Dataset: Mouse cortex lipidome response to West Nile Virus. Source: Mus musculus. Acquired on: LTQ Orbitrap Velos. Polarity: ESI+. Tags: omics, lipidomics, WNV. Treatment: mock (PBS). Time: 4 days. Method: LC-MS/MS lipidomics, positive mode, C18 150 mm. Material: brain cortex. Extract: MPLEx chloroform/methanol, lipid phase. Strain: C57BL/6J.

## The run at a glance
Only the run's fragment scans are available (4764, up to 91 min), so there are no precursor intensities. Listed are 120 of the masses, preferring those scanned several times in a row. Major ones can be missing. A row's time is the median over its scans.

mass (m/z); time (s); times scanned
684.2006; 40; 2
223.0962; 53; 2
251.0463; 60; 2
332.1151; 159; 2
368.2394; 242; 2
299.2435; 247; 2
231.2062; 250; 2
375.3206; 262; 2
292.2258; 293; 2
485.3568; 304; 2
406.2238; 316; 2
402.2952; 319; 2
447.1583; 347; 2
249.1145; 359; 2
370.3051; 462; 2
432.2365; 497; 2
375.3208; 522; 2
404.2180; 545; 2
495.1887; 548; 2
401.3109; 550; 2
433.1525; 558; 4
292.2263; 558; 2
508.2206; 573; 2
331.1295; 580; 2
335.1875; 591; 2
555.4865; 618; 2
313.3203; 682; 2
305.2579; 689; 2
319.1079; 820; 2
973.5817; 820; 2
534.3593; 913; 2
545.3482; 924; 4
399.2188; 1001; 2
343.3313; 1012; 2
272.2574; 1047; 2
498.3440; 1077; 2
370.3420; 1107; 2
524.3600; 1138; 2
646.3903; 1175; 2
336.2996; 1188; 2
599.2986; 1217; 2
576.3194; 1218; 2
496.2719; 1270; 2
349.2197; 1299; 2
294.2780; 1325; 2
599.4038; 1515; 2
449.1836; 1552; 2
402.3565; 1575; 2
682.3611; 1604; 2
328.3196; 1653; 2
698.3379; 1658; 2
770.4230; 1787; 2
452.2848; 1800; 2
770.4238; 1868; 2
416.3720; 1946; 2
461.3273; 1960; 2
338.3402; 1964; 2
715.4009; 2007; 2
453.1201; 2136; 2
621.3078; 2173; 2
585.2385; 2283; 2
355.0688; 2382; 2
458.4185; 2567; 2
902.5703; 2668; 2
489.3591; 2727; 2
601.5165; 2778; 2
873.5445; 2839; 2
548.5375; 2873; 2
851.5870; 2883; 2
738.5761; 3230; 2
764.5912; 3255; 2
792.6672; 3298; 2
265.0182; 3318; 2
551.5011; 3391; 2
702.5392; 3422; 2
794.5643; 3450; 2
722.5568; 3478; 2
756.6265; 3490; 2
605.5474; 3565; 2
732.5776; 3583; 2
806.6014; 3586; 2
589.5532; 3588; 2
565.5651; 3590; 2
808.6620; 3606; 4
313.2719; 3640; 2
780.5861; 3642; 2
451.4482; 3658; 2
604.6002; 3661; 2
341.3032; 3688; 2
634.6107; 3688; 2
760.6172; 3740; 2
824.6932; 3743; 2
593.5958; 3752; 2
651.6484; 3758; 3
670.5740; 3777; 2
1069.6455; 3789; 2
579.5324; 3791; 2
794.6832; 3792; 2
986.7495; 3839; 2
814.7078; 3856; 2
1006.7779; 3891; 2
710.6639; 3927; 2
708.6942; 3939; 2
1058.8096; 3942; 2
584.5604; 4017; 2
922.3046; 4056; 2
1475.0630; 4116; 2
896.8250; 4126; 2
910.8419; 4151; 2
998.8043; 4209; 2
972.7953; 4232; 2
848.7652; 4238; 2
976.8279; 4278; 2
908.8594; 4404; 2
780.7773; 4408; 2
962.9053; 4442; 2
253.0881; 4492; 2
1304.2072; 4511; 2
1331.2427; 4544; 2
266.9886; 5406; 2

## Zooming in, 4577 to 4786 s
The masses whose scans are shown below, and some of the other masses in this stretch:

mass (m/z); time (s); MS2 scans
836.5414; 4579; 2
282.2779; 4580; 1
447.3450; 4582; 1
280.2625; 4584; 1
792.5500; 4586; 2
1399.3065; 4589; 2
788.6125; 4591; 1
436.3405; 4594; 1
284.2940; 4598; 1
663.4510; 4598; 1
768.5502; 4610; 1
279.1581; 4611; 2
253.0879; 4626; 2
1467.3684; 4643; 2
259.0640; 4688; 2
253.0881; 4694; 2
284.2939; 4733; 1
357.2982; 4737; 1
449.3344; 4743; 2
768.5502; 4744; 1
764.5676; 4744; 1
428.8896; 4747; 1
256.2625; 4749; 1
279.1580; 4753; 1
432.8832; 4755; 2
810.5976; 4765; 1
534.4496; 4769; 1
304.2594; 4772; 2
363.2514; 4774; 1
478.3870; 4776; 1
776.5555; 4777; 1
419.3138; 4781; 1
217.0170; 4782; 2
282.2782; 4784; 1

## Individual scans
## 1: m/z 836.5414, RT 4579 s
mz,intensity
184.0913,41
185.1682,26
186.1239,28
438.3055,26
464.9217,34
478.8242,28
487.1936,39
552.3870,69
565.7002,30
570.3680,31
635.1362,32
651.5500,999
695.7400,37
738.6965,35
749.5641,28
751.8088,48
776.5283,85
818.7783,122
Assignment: Ion C46H79NO10P+, likely [M+H]+ of C46H78NO10P; structure open. Class: Glycerophospholipids. This scan alone may not settle the call.
Peaks: 552.3870 C31H54NO7+

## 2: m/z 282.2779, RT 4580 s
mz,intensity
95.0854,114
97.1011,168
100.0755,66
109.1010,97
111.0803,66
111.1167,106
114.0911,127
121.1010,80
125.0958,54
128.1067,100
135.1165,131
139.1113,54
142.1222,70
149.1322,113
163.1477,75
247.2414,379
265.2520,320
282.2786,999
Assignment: Tentatively the lipid FA 18:1 amide (C18H35NO, [M+H]+).
Peaks: 95.0854 C7H11+; 97.1011 C7H13+; 100.0755 C5H10NO+; 109.1010 C8H13+; 111.0803 C7H11O+; 111.1167 C8H15+; 114.0911 C6H12NO+; 121.1010 C9H13+; 125.0958 C8H13O+; 128.1067 C7H14NO+; 135.1165 C10H15+; 139.1113 C9H15O+; 142.1222 C8H16NO+; 149.1322 C11H17+; 247.2414 C18H31+; 265.2520 C18H33O+; 282.2786 precursor

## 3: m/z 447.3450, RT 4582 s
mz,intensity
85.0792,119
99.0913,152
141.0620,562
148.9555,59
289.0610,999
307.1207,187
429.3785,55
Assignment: Best ion formula, uncertain: C28H47O4+. This ion alone may not settle the call. Some main peaks are unassigned, so the spectrum may be mixed.

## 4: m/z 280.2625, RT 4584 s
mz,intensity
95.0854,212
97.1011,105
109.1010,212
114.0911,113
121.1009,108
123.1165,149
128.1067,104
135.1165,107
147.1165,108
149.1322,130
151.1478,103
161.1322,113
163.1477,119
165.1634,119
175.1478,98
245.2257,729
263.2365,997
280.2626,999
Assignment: Probably FA 18:2 amide, C18H33NO, as [M+H]+.
Peaks: 95.0854 C7H11+; 97.1011 C7H13+; 109.1010 C8H13+; 114.0911 C6H12NO+; 121.1009 C9H13+; 123.1165 C9H15+; 128.1067 C7H14NO+; 135.1165 C10H15+; 147.1165 C11H15+; 149.1322 C11H17+; 151.1478 C11H19+; 163.1477 C12H19+; 165.1634 C12H21+; 245.2257 C18H29+; 263.2365 C18H31O+; 280.2626 precursor

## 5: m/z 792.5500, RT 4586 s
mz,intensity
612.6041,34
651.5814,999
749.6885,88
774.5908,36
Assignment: Best ion formula, uncertain: C45H79NO8P+.

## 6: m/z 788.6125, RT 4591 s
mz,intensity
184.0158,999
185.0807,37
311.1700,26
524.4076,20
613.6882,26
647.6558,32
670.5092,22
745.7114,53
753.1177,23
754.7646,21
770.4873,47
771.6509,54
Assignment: Probably PC 36:1, C44H86NO8P, as [M+H]+.
Peaks: 184.0158 C7H7NO3P+

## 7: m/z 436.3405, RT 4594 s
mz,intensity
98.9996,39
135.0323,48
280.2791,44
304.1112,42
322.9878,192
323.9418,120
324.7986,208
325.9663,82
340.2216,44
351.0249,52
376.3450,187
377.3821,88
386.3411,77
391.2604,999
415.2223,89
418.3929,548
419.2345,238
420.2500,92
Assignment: Best ion formula, uncertain: C26H46NO4+. Some main peaks are unassigned, so the spectrum may be mixed.

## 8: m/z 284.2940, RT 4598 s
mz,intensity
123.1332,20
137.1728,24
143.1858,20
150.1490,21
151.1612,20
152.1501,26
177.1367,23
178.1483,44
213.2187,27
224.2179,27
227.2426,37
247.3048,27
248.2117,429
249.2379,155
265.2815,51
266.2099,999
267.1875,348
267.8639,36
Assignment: Best ion formula, uncertain: C18H38NO+.

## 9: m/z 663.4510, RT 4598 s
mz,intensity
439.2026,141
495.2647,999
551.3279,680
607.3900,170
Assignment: [M+H]+ of C42H63O4P, probably Tris(2,4-di-tert-butylphenyl)phosphate, CC(C)(C)c1ccc(OP(=O)(Oc2ccc(C(C)(C)C)cc2C(C)(C)C)Oc2ccc(C(C)(C)C)cc2C(C)(C)C)c(C(C)(C)C)c1.
Peaks: 439.2026 C26H32O4P+; 495.2647 C30H40O4P+; 551.3279 C34H48O4P+; 607.3900 C38H56O4P+
Possible structures for C42H63O4P [M+H]+ (probability): Tris(2,4-di-tert-butylphenyl)phosphate, CC(C)(C)c1ccc(OP(=O)(Oc2ccc(C(C)(C)C)cc2C(C)(C)C)Oc2ccc(C(C)(C)C)cc2C(C)(C)C)c(C(C)(C)C)c1: 80%; tris(3,5-ditert-butylphenyl) phosphate, CC(C)(C)c1cc(OP(=O)(Oc2cc(C(C)(C)C)cc(C(C)(C)C)c2)Oc2cc(C(C)(C)C)cc(C(C)(C)C)c2)cc(C(C)(C)C)c1: 4%; none of these: 16%

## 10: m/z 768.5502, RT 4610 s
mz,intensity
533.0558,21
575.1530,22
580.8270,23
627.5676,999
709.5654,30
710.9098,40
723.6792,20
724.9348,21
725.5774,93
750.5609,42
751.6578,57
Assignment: Best ion formula, uncertain: C43H79NO8P+. Class: Glycerophospholipids.
Peaks: 627.5676 C42H75O3+

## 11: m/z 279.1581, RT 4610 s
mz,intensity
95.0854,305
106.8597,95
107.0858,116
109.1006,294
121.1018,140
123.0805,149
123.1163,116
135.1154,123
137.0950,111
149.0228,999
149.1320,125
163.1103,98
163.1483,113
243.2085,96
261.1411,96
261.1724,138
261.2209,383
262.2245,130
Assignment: Ion C16H23O4+, likely [M+H]+ of C16H22O4; structure open. Class: Benzene and substituted derivatives.
Peaks: 95.0854 C7H11+; 107.0858 C8H11+; 109.1006 C8H13+; 121.1018 C9H13+; 123.0805 C8H11O+; 123.1163 C9H15+; 137.0950 C9H13O+; 149.0228 C8H5O3+; 149.1320 C11H17+; 163.1483 C12H19+
Possible structures for C16H22O4 [M+H]+ (probability): Dibutyl phthalate, CCCCOC(=O)c1ccccc1C(=O)OCCCC: 20%; Diisobutyl phthalate, CC(C)COC(=O)c1ccccc1C(=O)OCC(C)C: 11%; MEHP, CCCCC(CC)COC(=O)c1ccccc1C(=O)O: 6%; Octyl hydrogen phthalate, CCCCCCCCOC(=O)c1ccccc1C(=O)O: 4%; none of these: 59%

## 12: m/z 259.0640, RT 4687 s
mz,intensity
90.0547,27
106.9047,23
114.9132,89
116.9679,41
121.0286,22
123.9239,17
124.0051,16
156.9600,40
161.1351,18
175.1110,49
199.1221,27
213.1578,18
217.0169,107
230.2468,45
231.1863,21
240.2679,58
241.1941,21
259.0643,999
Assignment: Losses from the precursor: C3H6 to 217.0169.

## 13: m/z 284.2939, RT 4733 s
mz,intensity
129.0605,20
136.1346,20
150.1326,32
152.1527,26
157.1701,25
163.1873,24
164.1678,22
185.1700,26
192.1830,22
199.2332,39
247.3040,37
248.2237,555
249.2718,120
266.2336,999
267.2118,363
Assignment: Best ion formula, uncertain: C18H38NO+.

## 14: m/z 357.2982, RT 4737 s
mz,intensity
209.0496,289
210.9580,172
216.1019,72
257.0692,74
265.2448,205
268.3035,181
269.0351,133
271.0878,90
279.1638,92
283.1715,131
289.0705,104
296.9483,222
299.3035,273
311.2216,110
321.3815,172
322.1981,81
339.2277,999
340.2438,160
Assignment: Composition C21H41O4+; not identified further. This scan alone may not settle the call. Some main peaks are unassigned, so the spectrum may be mixed.

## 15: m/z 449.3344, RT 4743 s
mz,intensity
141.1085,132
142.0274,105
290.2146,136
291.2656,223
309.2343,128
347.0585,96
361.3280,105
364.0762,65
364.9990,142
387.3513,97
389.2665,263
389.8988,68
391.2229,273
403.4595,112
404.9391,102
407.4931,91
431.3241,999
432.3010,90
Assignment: Candidate ion formulas, none certain: C26H45N2O4+ 0.80. The first would be C26H44N2O4 as [M+H]+. If C26H45N2O4+: assigned ions: 431.3241 C26H43N2O3+, 389.2665 C24H37O4+. Losses from the precursor: H2O to 431.3241.

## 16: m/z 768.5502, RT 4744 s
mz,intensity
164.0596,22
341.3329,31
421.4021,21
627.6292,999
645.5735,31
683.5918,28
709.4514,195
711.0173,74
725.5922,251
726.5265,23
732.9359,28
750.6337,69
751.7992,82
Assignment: Best ion formula, uncertain: C43H79NO8P+. Some main peaks are unassigned, so the spectrum may be mixed.

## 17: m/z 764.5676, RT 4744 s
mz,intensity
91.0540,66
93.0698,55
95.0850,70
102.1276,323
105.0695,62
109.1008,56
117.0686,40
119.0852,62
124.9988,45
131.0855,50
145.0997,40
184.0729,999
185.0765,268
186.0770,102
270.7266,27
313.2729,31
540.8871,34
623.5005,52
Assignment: Fragments with one fitting formula: 131.0855 C10H11+, 119.0852 C9H11+, 109.1008 C8H13+, 105.0695 C8H9+, 102.1276 C6H16N+, 95.0850 C7H11+, 93.0698 C7H9+, 91.0540 C7H7+.

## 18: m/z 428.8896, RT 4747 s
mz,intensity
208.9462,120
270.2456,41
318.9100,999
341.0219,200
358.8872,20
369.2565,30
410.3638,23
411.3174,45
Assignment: Likely inorganic or metal-containing ion.

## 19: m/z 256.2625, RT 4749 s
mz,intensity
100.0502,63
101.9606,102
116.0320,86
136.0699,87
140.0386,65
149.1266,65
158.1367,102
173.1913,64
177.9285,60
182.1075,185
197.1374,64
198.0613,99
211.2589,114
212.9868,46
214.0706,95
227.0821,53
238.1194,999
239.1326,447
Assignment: Best ion formula, uncertain: C16H34NO+.

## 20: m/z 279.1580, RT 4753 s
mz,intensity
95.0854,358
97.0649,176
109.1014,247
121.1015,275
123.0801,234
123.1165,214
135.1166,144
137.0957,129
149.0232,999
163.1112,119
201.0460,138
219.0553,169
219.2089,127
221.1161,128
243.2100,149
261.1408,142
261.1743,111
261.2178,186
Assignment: Ion C16H23O4+, likely [M+H]+ of C16H22O4; structure open.
Peaks: 95.0854 C7H11+; 97.0649 C6H9O+; 109.1014 C8H13+; 121.1015 C9H13+; 123.0801 C8H11O+; 123.1165 C9H15+; 135.1166 C10H15+; 137.0957 C9H13O+; 149.0232 C8H5O3+; 163.1112 C11H15O+; 221.1161 C13H17O3+
Possible structures for C16H22O4 [M+H]+ (probability): Dibutyl phthalate, CCCCOC(=O)c1ccccc1C(=O)OCCCC: 7%; Octyl hydrogen phthalate, CCCCCCCCOC(=O)c1ccccc1C(=O)O: 3%; none of these: 90%

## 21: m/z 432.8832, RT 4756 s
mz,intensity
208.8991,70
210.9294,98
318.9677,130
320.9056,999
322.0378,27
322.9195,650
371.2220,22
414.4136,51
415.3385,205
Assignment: Likely inorganic or metal-containing ion.

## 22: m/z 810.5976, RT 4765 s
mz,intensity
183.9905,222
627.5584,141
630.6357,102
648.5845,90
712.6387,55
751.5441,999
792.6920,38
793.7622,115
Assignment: Best ion formula, uncertain: C46H85NO8P+. This scan alone may not settle the call.

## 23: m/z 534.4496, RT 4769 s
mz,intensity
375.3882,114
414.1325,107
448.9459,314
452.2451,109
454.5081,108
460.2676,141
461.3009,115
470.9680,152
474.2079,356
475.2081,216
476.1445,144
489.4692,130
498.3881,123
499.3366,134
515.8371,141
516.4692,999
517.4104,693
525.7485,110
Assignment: Best ion formula, uncertain: C33H60NO4+. This scan alone may not settle the call.

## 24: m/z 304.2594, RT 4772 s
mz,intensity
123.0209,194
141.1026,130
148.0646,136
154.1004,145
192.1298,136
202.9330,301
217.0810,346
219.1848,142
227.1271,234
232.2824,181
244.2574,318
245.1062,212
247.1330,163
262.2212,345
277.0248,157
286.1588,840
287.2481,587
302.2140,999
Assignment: Composition C18H35NNaO+; not identified further. This ion alone may not settle the call.

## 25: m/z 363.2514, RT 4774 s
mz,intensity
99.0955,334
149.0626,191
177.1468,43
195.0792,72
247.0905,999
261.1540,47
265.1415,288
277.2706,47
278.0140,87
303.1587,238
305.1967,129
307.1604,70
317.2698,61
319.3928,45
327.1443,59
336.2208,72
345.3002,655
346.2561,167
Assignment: Composition C22H35O4+; not identified further. This scan alone may not settle the call. Some main peaks are unassigned, so the spectrum may be mixed.

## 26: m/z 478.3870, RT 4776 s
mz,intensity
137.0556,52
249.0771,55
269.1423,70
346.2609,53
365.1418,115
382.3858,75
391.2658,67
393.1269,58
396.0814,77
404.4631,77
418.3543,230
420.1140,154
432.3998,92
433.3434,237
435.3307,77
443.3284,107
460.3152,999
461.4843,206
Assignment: Best ion formula, uncertain: C29H52NO4+. This scan alone may not settle the call.

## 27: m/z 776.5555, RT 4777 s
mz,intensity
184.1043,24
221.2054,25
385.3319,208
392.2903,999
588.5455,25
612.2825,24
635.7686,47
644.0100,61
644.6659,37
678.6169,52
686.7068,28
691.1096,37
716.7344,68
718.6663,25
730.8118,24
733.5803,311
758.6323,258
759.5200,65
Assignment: Best ion formula, uncertain: C45H79NO7P+. Class: Glycerophospholipids.
Peaks: 385.3319 C23H45O4+; 392.2903 C20H43NO4P+

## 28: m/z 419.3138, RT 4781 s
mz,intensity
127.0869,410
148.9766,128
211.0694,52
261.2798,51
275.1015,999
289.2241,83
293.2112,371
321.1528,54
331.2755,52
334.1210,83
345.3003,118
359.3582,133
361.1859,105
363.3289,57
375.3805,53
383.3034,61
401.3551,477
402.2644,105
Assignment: Best ion formula, uncertain: C26H43O4+. Some main peaks are unassigned, so the spectrum may be mixed.

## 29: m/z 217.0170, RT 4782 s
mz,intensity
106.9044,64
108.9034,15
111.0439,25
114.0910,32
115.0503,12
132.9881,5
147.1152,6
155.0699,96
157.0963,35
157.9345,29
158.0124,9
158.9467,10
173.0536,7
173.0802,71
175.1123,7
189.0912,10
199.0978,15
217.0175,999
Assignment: Fragments with one fitting formula: 111.0439 C6H7O2+.

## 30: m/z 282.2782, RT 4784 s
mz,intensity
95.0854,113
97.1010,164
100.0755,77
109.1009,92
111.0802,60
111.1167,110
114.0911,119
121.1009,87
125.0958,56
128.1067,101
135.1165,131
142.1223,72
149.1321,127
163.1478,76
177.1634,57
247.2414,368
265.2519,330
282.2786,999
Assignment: Tentatively the lipid FA 18:1 amide (C18H35NO, [M+H]+).
Peaks: 95.0854 C7H11+; 97.1010 C7H13+; 100.0755 C5H10NO+; 109.1009 C8H13+; 111.0802 C7H11O+; 111.1167 C8H15+; 114.0911 C6H12NO+; 121.1009 C9H13+; 125.0958 C8H13O+; 128.1067 C7H14NO+; 135.1165 C10H15+; 142.1223 C8H16NO+; 149.1321 C11H17+; 247.2414 C18H31+; 265.2519 C18H33O+; 282.2786 precursor

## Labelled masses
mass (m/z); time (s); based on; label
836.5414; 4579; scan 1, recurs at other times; probably C46H78NO10P [M+H]+ (perhaps background, or a peak's tail)
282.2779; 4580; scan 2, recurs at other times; tentatively FA 18:1 amide, C18H35NO [M+H]+, usually a lab contaminant (perhaps background, or a peak's tail)
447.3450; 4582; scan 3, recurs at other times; tentatively C28H47O4+ (the spectrum may be mixed) (perhaps background, or a peak's tail)
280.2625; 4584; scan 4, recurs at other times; likely FA 18:2 amide, C18H33NO [M+H]+ (perhaps background, or a peak's tail)
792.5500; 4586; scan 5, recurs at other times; tentatively C45H79NO8P+ (perhaps background, or a peak's tail)
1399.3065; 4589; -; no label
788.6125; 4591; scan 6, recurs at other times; likely PC 36:1, C44H86NO8P [M+H]+ (perhaps background, or a peak's tail)
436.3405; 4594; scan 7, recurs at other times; tentatively C26H46NO4+ (the spectrum may be mixed) (perhaps background, or a peak's tail)
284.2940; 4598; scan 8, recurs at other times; tentatively C18H38NO+ (perhaps background, or a peak's tail)
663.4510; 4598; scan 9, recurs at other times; likely Tris(2,4-di-tert-butylphenyl)phosphate, C42H63O4P [M+H]+, usually a lab contaminant (perhaps background, or a peak's tail)
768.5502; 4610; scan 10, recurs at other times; tentatively C43H79NO8P+ (perhaps background, or a peak's tail)
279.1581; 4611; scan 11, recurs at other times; probably C16H22O4 [M+H]+ (perhaps background, or a peak's tail)
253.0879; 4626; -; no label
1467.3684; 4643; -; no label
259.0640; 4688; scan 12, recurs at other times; no label (perhaps background, or a peak's tail)
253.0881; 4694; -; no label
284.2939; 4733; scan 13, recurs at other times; tentatively C18H38NO+ (perhaps background, or a peak's tail)
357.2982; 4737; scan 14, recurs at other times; probably C21H41O4+ (the spectrum may be mixed) (perhaps background, or a peak's tail)
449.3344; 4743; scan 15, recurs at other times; no label (perhaps background, or a peak's tail)
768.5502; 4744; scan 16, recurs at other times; tentatively C43H79NO8P+ (the spectrum may be mixed) (perhaps background, or a peak's tail)
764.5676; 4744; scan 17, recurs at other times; no label (perhaps background, or a peak's tail)
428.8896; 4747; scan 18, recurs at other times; probably an inorganic or metal-containing ion (perhaps background, or a peak's tail)
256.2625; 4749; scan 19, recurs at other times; tentatively C16H34NO+ (perhaps background, or a peak's tail)
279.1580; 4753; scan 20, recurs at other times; probably C16H22O4 [M+H]+ (perhaps background, or a peak's tail)
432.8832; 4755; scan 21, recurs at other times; probably an inorganic or metal-containing ion (perhaps background, or a peak's tail)
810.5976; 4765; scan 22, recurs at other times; tentatively C46H85NO8P+ (perhaps background, or a peak's tail)
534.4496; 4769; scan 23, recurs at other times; tentatively C33H60NO4+ (perhaps background, or a peak's tail)
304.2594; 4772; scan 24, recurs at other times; probably C18H35NNaO+ (perhaps background, or a peak's tail)
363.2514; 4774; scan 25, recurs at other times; probably C22H35O4+ (the spectrum may be mixed) (perhaps background, or a peak's tail)
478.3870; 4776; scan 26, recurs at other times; tentatively C29H52NO4+ (perhaps background, or a peak's tail)
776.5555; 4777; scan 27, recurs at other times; tentatively C45H79NO7P+ (perhaps background, or a peak's tail)
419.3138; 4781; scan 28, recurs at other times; tentatively C26H43O4+ (the spectrum may be mixed) (perhaps background, or a peak's tail)
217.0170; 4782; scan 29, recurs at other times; no label (perhaps background, or a peak's tail)
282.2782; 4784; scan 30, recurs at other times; tentatively FA 18:1 amide, C18H35NO [M+H]+, usually a lab contaminant (perhaps background, or a peak's tail)